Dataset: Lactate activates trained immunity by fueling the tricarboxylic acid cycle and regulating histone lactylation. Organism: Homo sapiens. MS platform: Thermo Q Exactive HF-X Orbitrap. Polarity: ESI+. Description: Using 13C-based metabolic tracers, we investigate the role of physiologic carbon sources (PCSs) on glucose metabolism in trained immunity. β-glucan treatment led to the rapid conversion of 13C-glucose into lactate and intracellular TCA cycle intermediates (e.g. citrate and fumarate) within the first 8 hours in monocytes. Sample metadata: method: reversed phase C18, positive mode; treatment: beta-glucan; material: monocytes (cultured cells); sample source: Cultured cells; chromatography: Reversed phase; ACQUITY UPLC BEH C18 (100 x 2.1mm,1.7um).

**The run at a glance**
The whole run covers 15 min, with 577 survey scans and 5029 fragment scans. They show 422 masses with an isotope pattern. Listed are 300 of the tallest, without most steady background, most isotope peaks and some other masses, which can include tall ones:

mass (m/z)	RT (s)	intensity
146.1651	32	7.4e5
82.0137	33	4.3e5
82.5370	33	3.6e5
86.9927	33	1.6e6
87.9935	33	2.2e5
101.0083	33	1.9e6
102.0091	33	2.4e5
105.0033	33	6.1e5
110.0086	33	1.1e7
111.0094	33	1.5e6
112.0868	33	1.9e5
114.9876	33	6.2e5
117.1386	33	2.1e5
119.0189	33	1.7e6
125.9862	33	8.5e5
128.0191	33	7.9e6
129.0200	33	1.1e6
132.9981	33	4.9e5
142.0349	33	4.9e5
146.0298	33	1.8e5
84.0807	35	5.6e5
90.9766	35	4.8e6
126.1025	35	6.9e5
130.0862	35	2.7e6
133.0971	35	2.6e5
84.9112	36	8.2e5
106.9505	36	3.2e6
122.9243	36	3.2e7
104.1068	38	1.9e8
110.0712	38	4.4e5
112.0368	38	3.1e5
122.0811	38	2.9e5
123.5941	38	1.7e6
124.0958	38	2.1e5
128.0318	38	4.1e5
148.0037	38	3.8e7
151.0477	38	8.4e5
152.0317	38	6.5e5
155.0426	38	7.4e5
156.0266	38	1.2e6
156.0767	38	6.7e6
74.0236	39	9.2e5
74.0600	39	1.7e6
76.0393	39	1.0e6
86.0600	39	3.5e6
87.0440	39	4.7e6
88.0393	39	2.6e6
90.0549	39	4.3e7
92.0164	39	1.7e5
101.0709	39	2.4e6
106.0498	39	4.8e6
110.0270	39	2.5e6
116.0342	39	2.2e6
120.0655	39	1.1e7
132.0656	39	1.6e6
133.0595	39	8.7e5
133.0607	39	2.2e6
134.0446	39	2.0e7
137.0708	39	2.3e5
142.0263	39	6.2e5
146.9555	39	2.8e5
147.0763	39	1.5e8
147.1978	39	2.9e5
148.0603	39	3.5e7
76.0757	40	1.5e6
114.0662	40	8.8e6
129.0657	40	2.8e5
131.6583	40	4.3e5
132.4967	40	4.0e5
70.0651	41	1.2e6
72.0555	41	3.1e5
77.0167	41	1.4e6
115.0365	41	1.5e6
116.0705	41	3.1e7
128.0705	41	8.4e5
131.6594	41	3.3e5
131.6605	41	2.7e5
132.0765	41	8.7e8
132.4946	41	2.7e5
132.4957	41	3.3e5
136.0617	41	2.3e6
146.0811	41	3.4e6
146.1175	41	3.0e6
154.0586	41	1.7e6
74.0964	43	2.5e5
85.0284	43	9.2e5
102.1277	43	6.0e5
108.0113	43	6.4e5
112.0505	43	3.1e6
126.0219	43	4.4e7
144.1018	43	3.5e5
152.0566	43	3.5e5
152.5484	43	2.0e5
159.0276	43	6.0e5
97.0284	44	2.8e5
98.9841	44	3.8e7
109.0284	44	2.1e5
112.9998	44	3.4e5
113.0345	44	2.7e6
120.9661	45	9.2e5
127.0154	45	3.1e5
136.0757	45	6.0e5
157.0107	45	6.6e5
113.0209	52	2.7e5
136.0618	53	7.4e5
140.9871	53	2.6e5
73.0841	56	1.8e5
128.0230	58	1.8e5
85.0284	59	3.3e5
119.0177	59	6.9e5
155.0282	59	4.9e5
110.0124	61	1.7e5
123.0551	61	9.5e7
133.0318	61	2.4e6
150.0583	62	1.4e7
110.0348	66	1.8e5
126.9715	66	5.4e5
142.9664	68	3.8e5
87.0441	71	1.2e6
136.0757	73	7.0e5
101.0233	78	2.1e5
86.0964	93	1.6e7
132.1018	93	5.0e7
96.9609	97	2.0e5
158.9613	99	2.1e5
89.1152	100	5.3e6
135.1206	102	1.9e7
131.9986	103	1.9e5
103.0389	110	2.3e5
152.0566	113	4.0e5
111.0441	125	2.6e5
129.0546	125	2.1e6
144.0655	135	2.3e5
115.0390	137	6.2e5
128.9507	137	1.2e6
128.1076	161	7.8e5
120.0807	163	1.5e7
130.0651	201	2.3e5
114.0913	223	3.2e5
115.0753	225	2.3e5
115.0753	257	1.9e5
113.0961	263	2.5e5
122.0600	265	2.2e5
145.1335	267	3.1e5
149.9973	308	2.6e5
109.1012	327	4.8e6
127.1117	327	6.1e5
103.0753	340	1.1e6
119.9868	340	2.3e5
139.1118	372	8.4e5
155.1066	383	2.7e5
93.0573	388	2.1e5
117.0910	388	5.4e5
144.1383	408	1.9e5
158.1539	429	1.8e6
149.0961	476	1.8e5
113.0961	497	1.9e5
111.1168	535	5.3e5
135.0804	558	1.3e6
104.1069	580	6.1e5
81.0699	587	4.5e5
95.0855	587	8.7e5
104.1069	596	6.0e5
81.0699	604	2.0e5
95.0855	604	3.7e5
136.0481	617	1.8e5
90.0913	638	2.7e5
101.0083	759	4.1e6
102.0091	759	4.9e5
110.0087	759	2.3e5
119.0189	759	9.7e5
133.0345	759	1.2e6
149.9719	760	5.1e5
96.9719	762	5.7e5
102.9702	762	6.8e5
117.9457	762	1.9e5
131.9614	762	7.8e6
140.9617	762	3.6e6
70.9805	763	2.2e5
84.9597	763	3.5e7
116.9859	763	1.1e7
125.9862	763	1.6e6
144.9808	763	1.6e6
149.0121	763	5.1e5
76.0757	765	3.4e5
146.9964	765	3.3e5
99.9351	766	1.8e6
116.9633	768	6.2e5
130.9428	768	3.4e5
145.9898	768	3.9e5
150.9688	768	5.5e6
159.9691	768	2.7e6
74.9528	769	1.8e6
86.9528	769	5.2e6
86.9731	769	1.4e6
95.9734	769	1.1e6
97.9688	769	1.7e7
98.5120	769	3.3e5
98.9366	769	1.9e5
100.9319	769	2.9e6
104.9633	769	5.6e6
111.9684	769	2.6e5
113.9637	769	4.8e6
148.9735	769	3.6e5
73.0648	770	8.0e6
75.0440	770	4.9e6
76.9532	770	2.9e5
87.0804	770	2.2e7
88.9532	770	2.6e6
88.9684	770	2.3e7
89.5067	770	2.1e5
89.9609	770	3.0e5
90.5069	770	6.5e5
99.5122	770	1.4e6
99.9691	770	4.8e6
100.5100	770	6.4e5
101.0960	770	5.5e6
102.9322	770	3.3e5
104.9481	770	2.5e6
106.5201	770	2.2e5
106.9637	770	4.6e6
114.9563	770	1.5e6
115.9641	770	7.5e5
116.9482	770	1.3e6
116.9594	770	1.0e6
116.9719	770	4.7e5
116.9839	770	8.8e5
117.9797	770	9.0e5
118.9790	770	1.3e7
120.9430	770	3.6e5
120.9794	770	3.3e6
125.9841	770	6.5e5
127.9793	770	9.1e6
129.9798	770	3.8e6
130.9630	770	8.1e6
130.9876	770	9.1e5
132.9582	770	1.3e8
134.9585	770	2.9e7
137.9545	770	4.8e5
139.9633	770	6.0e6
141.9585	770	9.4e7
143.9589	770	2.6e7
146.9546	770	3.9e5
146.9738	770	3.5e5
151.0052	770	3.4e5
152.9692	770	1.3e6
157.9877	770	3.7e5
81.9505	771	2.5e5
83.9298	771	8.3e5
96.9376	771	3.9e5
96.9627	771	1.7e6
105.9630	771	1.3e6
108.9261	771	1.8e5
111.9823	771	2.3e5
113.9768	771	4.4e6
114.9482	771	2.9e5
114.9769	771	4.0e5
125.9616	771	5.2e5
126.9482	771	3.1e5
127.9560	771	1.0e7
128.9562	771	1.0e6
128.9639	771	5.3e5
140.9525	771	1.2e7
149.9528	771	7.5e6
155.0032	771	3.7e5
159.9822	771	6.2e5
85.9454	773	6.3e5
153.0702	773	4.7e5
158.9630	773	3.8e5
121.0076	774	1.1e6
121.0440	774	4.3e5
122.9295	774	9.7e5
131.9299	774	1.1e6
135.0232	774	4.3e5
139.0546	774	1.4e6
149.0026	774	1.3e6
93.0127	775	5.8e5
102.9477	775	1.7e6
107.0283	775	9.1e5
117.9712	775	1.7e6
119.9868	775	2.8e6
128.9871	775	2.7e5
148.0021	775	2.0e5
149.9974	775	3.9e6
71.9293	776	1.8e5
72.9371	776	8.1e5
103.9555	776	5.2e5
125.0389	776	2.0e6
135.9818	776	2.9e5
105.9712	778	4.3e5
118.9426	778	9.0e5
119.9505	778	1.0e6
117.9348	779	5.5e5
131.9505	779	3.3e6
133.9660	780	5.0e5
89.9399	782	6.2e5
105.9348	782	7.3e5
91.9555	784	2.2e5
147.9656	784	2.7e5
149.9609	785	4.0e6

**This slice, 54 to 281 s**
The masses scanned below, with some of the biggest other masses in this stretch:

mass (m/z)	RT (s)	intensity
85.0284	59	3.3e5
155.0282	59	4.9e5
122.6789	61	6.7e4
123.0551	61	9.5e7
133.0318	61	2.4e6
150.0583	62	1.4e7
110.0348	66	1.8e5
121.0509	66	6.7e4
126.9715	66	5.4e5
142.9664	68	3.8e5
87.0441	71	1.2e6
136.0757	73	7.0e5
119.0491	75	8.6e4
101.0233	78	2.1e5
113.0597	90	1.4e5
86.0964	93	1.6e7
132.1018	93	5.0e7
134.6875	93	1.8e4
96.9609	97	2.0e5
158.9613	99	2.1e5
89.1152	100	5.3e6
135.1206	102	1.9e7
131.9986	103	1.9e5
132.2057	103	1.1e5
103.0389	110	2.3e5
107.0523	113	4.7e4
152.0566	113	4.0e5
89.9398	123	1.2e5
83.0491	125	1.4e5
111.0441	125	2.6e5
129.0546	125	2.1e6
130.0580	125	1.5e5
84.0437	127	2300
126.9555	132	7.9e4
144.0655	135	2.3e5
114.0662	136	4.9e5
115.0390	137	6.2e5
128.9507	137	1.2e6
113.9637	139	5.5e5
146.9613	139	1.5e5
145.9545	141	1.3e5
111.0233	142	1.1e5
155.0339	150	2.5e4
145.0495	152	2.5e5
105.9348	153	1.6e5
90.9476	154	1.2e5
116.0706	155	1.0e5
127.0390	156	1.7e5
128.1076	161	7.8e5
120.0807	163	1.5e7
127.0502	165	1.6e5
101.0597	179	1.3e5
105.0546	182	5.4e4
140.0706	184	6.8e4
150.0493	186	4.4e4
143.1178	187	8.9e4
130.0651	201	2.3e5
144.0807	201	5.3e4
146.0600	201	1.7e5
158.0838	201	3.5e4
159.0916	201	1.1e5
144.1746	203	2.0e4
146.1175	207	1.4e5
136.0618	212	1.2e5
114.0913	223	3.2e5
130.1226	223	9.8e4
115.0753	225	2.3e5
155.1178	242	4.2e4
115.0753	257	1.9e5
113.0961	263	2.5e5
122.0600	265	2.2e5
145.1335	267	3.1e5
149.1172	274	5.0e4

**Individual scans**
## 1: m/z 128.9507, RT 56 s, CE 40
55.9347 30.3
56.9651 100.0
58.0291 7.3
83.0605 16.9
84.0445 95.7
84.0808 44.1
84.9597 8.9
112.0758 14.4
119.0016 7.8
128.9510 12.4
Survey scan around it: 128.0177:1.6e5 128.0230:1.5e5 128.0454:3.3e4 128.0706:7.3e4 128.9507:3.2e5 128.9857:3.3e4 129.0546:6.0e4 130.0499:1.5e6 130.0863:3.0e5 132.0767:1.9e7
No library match. Formula: undetermined.

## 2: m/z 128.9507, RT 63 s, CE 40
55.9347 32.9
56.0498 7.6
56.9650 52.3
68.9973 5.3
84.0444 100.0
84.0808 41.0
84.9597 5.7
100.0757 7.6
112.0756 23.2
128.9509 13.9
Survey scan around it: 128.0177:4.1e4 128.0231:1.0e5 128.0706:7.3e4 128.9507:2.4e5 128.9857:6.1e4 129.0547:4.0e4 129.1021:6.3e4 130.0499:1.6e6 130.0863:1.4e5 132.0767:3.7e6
Likely inorganic or metal-containing ion. A better scan would help confirm this.

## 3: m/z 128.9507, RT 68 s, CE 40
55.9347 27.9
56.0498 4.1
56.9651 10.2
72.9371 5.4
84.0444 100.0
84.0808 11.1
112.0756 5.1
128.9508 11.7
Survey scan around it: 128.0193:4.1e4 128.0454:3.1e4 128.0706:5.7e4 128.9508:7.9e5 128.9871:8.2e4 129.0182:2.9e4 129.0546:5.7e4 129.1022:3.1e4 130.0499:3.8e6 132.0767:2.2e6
Likely inorganic or metal-containing ion. A better scan would help confirm this.

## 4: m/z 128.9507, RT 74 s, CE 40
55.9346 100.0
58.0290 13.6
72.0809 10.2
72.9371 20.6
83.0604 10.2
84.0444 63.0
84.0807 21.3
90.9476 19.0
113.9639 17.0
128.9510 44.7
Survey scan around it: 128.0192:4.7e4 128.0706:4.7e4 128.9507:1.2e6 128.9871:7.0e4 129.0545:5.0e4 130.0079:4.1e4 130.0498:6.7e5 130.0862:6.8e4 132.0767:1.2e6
Likely inorganic or metal-containing ion.

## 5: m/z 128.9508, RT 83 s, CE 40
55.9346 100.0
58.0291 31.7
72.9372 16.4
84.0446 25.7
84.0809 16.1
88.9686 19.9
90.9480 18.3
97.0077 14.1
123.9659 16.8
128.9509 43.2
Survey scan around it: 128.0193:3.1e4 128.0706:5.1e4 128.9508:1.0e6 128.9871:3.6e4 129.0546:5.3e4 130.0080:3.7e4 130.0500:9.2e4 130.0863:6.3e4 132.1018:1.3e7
Reads as iron adduct ion (FeC2H3NO2+).

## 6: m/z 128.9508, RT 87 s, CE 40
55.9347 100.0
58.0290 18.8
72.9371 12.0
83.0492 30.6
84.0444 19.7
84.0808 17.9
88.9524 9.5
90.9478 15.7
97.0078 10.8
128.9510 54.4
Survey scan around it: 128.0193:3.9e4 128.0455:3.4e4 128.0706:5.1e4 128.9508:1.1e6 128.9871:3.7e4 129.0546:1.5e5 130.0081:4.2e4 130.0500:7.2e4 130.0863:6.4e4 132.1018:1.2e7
Reads as iron adduct ion (FeC2H3NO2+). A better scan would help confirm this.

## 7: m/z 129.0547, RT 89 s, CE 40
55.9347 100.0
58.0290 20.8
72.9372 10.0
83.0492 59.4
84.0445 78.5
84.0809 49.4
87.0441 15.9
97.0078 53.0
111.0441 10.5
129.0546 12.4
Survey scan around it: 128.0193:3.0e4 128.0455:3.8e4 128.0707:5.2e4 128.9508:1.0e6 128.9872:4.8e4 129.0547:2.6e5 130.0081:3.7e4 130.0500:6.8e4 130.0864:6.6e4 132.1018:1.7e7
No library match. Formula: undetermined. Mass differences fit CH2O2 to 83.0492. The spectrum may be mixed.

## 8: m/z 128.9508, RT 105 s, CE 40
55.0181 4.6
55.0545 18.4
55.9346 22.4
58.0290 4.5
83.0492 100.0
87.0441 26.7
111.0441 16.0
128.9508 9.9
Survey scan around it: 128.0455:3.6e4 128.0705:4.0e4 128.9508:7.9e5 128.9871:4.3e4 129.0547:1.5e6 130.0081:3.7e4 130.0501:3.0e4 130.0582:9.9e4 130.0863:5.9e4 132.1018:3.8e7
Ion formula probably C2H3Cl2O2+. This spectrum alone may not be enough to confirm it. Some main peaks are unassigned, so the spectrum may be mixed. The spectrum may be mixed.

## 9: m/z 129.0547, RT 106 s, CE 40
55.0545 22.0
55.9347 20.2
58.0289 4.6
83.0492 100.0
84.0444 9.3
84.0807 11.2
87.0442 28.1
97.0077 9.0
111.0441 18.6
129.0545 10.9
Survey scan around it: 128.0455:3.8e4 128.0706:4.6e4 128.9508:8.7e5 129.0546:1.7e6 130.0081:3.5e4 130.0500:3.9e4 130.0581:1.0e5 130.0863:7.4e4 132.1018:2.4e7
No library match. Formula: undetermined. Mass differences fit H2O to 111.0441, C2H2O to 87.0442, CH2O2 to 83.0492, C2H2O3 to 55.0545.

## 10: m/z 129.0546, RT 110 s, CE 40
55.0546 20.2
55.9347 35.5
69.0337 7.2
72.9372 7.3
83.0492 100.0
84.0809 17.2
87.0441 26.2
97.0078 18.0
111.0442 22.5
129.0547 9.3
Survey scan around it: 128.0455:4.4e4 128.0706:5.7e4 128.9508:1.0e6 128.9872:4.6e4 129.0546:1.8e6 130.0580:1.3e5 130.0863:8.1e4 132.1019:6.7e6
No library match. Formula: undetermined. Mass differences fit H2O to 111.0442, C2H2O to 87.0441, CH2O2 to 83.0492, C2H2O3 to 55.0546.

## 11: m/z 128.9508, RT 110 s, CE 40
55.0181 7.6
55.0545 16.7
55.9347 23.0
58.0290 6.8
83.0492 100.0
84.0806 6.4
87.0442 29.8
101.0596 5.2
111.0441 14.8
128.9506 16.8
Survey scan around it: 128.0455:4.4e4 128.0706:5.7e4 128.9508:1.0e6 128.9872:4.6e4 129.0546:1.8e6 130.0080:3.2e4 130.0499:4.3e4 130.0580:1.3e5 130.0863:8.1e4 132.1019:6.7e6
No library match. Formula: undetermined. The spectrum may be mixed.

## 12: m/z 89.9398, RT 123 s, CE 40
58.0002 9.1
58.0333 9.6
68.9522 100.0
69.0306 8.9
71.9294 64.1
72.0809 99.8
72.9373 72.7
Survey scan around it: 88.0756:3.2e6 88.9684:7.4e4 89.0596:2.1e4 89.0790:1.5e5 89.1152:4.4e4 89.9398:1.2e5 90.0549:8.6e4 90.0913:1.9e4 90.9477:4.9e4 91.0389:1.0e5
Likely inorganic or metal-containing ion. The spectrum may be mixed.

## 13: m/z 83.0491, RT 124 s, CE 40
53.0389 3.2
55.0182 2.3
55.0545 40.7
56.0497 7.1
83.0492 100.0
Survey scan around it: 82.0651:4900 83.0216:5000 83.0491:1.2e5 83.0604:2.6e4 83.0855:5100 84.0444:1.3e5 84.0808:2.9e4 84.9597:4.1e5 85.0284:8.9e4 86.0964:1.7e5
Ion formula C5H7O+; adduct and structure open.
Peak formulas, by exact mass: 53.0389: C4H5+; 55.0182: C3H3O+; 55.0545: C4H7+; 83.0492: C5H7O+ (precursor)

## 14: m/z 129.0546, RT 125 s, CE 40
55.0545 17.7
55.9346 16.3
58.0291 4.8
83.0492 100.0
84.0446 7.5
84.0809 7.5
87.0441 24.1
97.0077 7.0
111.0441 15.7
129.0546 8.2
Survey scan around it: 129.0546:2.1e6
Ion formula C6H9O3+; adduct and structure open.
Peak formulas, by exact mass: 55.0545: C4H7+; 83.0492: C5H7O+; 87.0441: C4H7O2+; 111.0441: C6H7O2+; 129.0546: C6H9O3+ (precursor)

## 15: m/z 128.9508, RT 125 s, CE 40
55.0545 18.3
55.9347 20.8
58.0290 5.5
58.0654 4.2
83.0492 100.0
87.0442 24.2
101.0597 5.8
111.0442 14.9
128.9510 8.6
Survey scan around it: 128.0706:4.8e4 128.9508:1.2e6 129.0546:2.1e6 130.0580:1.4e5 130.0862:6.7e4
Ion formula probably C2H3Cl2O2+. This spectrum alone may not be enough to confirm it. Some main peaks are unassigned, so the spectrum may be mixed. The spectrum may be mixed.

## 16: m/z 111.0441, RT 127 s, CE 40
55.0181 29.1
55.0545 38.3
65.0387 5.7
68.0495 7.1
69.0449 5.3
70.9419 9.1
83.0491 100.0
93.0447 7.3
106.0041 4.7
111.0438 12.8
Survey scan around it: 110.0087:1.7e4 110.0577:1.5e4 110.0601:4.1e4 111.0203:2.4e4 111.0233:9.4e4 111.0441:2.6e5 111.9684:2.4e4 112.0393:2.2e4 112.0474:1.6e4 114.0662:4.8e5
Ion formula C6H7O2+; adduct and structure open. Class: Phenols.
Peak formulas, by exact mass: 55.0181: C3H3O+; 55.0545: C4H7+; 65.0387: C5H5+; 83.0491: C5H7O+; 111.0438: C6H7O2+ (precursor)

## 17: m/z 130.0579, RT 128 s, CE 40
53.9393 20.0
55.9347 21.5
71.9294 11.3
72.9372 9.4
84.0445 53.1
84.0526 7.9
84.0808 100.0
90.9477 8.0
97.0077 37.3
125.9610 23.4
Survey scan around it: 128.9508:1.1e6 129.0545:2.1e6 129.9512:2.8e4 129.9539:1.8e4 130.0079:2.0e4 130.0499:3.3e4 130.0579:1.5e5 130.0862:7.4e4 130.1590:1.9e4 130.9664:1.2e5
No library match. Formula: undetermined. The spectrum may be mixed.

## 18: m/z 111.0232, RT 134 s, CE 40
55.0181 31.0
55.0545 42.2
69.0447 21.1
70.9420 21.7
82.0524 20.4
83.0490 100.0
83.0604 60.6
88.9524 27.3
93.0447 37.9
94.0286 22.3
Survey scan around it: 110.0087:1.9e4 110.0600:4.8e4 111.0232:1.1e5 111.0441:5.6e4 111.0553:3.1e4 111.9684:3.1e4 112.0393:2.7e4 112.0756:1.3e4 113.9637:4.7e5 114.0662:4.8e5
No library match. Formula: undetermined. The spectrum may be mixed.

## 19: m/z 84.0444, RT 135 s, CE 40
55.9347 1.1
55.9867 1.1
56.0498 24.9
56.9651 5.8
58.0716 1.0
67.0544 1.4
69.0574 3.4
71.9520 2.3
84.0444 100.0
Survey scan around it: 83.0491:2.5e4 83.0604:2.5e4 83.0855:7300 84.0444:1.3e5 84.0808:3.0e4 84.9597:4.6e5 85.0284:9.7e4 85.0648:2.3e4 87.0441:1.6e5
Likely formula C4H5NO ([M+H]+, ion C4H6NO+).
Peak formulas, by exact mass: 56.0498: C3H6N+; 84.0444: C4H6NO+ (precursor)

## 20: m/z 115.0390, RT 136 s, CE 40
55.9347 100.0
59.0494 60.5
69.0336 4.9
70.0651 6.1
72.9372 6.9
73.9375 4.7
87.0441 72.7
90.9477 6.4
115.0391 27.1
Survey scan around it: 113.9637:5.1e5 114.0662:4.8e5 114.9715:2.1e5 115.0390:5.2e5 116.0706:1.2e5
Likely formula C5H6O3 ([M+H]+, ion C5H7O3+).
Peak formulas, by exact mass: 59.0494: C3H7O+; 69.0336: C4H5O+; 87.0441: C4H7O2+; 115.0391: C5H7O3+ (precursor)
Chance of each structure for C5H6O3 [M+H]+: glutaric anhydride, O=C1CCCC(=O)O1, p=0.06; Methylsuccinic anhydride, CC1CC(=O)OC1=O, p=0.06; 3,3-dimethyloxetane-2,4-dione, CC1(C)C(=O)OC1=O, p=0.04; none of these, p=0.84

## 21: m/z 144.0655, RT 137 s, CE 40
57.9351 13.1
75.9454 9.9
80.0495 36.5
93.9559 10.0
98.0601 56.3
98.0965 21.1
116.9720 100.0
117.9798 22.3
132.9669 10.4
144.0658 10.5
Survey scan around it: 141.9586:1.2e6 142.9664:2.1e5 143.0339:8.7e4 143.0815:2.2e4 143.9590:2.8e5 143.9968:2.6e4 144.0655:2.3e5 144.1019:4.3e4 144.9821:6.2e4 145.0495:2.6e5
Ion formula C6H10NO3+; adduct and structure open. Another ion of the same compound would help confirm this. Some main peaks are unassigned, so the spectrum may be mixed. The spectrum may be mixed.

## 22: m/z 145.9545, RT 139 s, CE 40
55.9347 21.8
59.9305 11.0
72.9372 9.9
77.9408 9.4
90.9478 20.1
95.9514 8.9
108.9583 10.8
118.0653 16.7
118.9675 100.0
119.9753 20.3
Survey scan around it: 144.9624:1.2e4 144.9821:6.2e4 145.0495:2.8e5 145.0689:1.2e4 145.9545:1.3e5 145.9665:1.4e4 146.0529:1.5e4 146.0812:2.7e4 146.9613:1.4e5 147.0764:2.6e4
Likely inorganic or metal-containing ion.

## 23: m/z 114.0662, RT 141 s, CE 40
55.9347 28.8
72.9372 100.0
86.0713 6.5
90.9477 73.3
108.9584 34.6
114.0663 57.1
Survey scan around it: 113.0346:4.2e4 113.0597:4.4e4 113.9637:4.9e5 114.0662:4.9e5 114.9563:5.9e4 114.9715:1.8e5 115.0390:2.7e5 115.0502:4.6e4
Ion formula probably C4H8N3O+. This spectrum alone may not be enough to confirm it. Some main peaks are unassigned, so the spectrum may be mixed. The spectrum may be mixed.

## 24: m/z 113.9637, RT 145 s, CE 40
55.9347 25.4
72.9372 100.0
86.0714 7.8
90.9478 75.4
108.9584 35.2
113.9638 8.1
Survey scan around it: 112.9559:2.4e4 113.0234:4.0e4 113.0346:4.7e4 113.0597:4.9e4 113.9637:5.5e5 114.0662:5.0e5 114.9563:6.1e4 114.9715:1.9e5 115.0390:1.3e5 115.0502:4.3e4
Likely inorganic or metal-containing ion. The spectrum may be mixed.

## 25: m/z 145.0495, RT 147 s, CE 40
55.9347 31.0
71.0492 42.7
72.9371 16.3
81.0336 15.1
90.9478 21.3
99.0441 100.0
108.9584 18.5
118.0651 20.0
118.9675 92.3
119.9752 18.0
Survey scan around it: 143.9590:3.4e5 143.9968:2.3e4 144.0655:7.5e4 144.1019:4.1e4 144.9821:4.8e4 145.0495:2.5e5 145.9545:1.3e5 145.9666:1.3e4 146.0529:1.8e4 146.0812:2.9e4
Ion formula C6H9O4+; adduct and structure open. Some main peaks are unassigned, so the spectrum may be mixed.

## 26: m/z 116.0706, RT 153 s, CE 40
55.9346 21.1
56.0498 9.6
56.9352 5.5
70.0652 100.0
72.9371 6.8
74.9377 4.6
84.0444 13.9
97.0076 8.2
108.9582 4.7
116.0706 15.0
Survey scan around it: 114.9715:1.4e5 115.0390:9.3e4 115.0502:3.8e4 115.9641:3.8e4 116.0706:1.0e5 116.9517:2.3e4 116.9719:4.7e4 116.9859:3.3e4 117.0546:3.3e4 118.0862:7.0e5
Likely formula C5H9NO2 ([M+H]+, ion C5H10NO2+).
Peak formulas, by exact mass: 56.0498: C3H6N+; 70.0652: C4H8N+; 84.0444: C4H6NO+; 116.0706: C5H10NO2+ (precursor)
Chance of each structure for C5H9NO2 [M+H]+: Proline, O=C(O)C1CCCN1, p=0.18; Allylglycine, C=CCC(N)C(=O)O, p=0.05; none of these, p=0.77

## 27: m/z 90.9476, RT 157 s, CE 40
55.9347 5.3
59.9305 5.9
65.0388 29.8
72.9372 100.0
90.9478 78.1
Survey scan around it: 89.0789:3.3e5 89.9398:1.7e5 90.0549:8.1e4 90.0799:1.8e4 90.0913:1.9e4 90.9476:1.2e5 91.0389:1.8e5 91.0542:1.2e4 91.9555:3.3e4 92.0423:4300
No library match. Formula: undetermined. Mass differences fit H2O to 72.9372. The spectrum may be mixed.

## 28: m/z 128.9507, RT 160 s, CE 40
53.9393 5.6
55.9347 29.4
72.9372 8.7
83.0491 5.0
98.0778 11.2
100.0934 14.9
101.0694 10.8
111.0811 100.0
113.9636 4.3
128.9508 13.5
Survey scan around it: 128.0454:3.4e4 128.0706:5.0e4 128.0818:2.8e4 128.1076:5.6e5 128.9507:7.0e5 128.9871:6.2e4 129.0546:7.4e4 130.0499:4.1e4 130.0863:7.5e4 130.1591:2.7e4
Reads as iron adduct ion (FeC2H3NO2+).

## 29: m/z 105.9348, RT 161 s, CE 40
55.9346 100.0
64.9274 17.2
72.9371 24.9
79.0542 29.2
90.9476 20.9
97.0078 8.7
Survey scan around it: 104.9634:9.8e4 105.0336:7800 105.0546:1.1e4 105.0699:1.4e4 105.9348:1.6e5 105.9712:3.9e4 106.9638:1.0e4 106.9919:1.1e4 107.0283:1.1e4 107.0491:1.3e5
Likely inorganic or metal-containing ion.

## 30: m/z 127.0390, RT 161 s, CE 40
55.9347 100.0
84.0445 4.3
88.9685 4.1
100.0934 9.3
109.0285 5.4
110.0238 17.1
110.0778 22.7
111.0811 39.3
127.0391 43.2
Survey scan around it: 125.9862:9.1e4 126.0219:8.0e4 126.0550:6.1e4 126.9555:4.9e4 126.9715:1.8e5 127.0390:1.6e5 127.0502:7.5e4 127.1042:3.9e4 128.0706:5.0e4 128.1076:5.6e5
Ion formula probably C6H7O3+. Some main peaks are unassigned, so the spectrum may be mixed. The spectrum may be mixed.

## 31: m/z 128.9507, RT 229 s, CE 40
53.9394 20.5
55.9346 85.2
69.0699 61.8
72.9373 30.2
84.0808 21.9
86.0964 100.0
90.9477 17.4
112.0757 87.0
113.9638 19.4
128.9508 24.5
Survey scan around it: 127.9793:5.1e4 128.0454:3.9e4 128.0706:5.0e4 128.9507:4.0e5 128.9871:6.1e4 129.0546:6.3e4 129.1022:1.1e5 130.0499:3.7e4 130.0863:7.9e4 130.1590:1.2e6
Reads as iron adduct ion (FeC2H3NO2+).

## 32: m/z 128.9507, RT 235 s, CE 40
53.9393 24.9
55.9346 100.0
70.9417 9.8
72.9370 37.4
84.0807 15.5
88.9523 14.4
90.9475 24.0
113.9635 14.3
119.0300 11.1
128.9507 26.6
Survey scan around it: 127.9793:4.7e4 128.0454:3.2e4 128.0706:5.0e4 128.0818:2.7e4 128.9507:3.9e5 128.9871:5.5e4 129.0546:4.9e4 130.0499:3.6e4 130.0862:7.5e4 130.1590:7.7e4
Likely inorganic or metal-containing ion.

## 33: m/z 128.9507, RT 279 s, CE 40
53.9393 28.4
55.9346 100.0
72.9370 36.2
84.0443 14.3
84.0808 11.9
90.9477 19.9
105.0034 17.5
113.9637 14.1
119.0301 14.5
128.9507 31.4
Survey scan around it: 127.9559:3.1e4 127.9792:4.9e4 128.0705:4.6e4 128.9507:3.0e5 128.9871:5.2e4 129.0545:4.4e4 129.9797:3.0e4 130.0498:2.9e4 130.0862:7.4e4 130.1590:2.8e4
Likely inorganic or metal-containing ion.

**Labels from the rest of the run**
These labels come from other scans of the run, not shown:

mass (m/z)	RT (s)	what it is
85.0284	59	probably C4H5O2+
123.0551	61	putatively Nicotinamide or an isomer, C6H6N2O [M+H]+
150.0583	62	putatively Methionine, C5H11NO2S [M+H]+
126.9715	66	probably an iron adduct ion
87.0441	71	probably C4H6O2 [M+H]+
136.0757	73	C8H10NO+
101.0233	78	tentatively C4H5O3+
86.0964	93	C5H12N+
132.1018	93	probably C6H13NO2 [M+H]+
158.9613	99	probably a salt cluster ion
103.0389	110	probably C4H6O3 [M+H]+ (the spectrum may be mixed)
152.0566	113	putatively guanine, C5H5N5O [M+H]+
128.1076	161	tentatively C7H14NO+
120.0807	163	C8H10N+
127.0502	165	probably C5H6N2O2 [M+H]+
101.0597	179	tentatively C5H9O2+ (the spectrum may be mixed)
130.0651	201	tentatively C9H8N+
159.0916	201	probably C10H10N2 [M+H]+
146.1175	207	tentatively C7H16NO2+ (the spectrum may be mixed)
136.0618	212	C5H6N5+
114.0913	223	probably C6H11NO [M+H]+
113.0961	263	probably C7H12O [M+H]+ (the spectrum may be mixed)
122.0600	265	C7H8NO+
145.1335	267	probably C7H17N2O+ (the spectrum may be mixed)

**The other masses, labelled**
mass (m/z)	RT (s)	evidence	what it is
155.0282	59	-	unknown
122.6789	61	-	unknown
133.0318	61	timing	probably [M+H-NH3]+ of the molecule that gives 150.0583 (putatively Methionine)
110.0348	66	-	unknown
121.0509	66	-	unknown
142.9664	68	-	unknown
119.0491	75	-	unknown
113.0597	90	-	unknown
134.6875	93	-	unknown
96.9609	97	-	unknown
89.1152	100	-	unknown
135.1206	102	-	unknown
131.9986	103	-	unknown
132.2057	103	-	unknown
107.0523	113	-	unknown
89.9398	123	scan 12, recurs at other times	probably an inorganic or metal-containing ion (perhaps background, or a peak's tail)
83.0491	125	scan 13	C5H7O+
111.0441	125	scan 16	C6H7O2+
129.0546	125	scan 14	C6H9O3+
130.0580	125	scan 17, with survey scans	probably an isotope peak of 129.0546
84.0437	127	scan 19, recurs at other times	probably C4H5NO [M+H]+ (perhaps background, or a peak's tail)
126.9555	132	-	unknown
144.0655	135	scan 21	probably C6H10NO3+ (the spectrum may be mixed)
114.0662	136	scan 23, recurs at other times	tentatively C4H8N3O+ (the spectrum may be mixed) (perhaps background, or a peak's tail)
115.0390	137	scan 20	probably C5H6O3 [M+H]+
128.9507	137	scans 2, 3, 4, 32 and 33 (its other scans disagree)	probably an inorganic or metal-containing ion
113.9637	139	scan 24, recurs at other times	probably an inorganic or metal-containing ion (perhaps background, or a peak's tail)
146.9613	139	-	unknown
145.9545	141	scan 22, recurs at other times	probably an inorganic or metal-containing ion (perhaps background, or a peak's tail)
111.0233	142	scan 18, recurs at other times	unknown (perhaps background, or a peak's tail)
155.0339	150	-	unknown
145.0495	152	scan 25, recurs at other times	probably C6H9O4+ (the spectrum may be mixed) (perhaps background, or a peak's tail)
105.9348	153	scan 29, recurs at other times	probably an inorganic or metal-containing ion (perhaps background, or a peak's tail)
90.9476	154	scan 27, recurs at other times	unknown (perhaps background, or a peak's tail)
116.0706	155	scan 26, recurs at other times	probably C5H9NO2 [M+H]+ (perhaps background, or a peak's tail)
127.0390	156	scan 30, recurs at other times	tentatively C6H7O3+ (the spectrum may be mixed) (perhaps background, or a peak's tail)
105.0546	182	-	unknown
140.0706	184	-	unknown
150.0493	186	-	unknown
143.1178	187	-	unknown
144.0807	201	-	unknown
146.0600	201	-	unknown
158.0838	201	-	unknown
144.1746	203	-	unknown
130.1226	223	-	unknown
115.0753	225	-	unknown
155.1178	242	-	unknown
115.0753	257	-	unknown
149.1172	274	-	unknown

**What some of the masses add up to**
- At 62 s, 2 masses probably come from one molecule, putatively Methionine (C5H11NO2S): 150.0583 [M+H]+ and 133.0318 [M+H-NH3]+.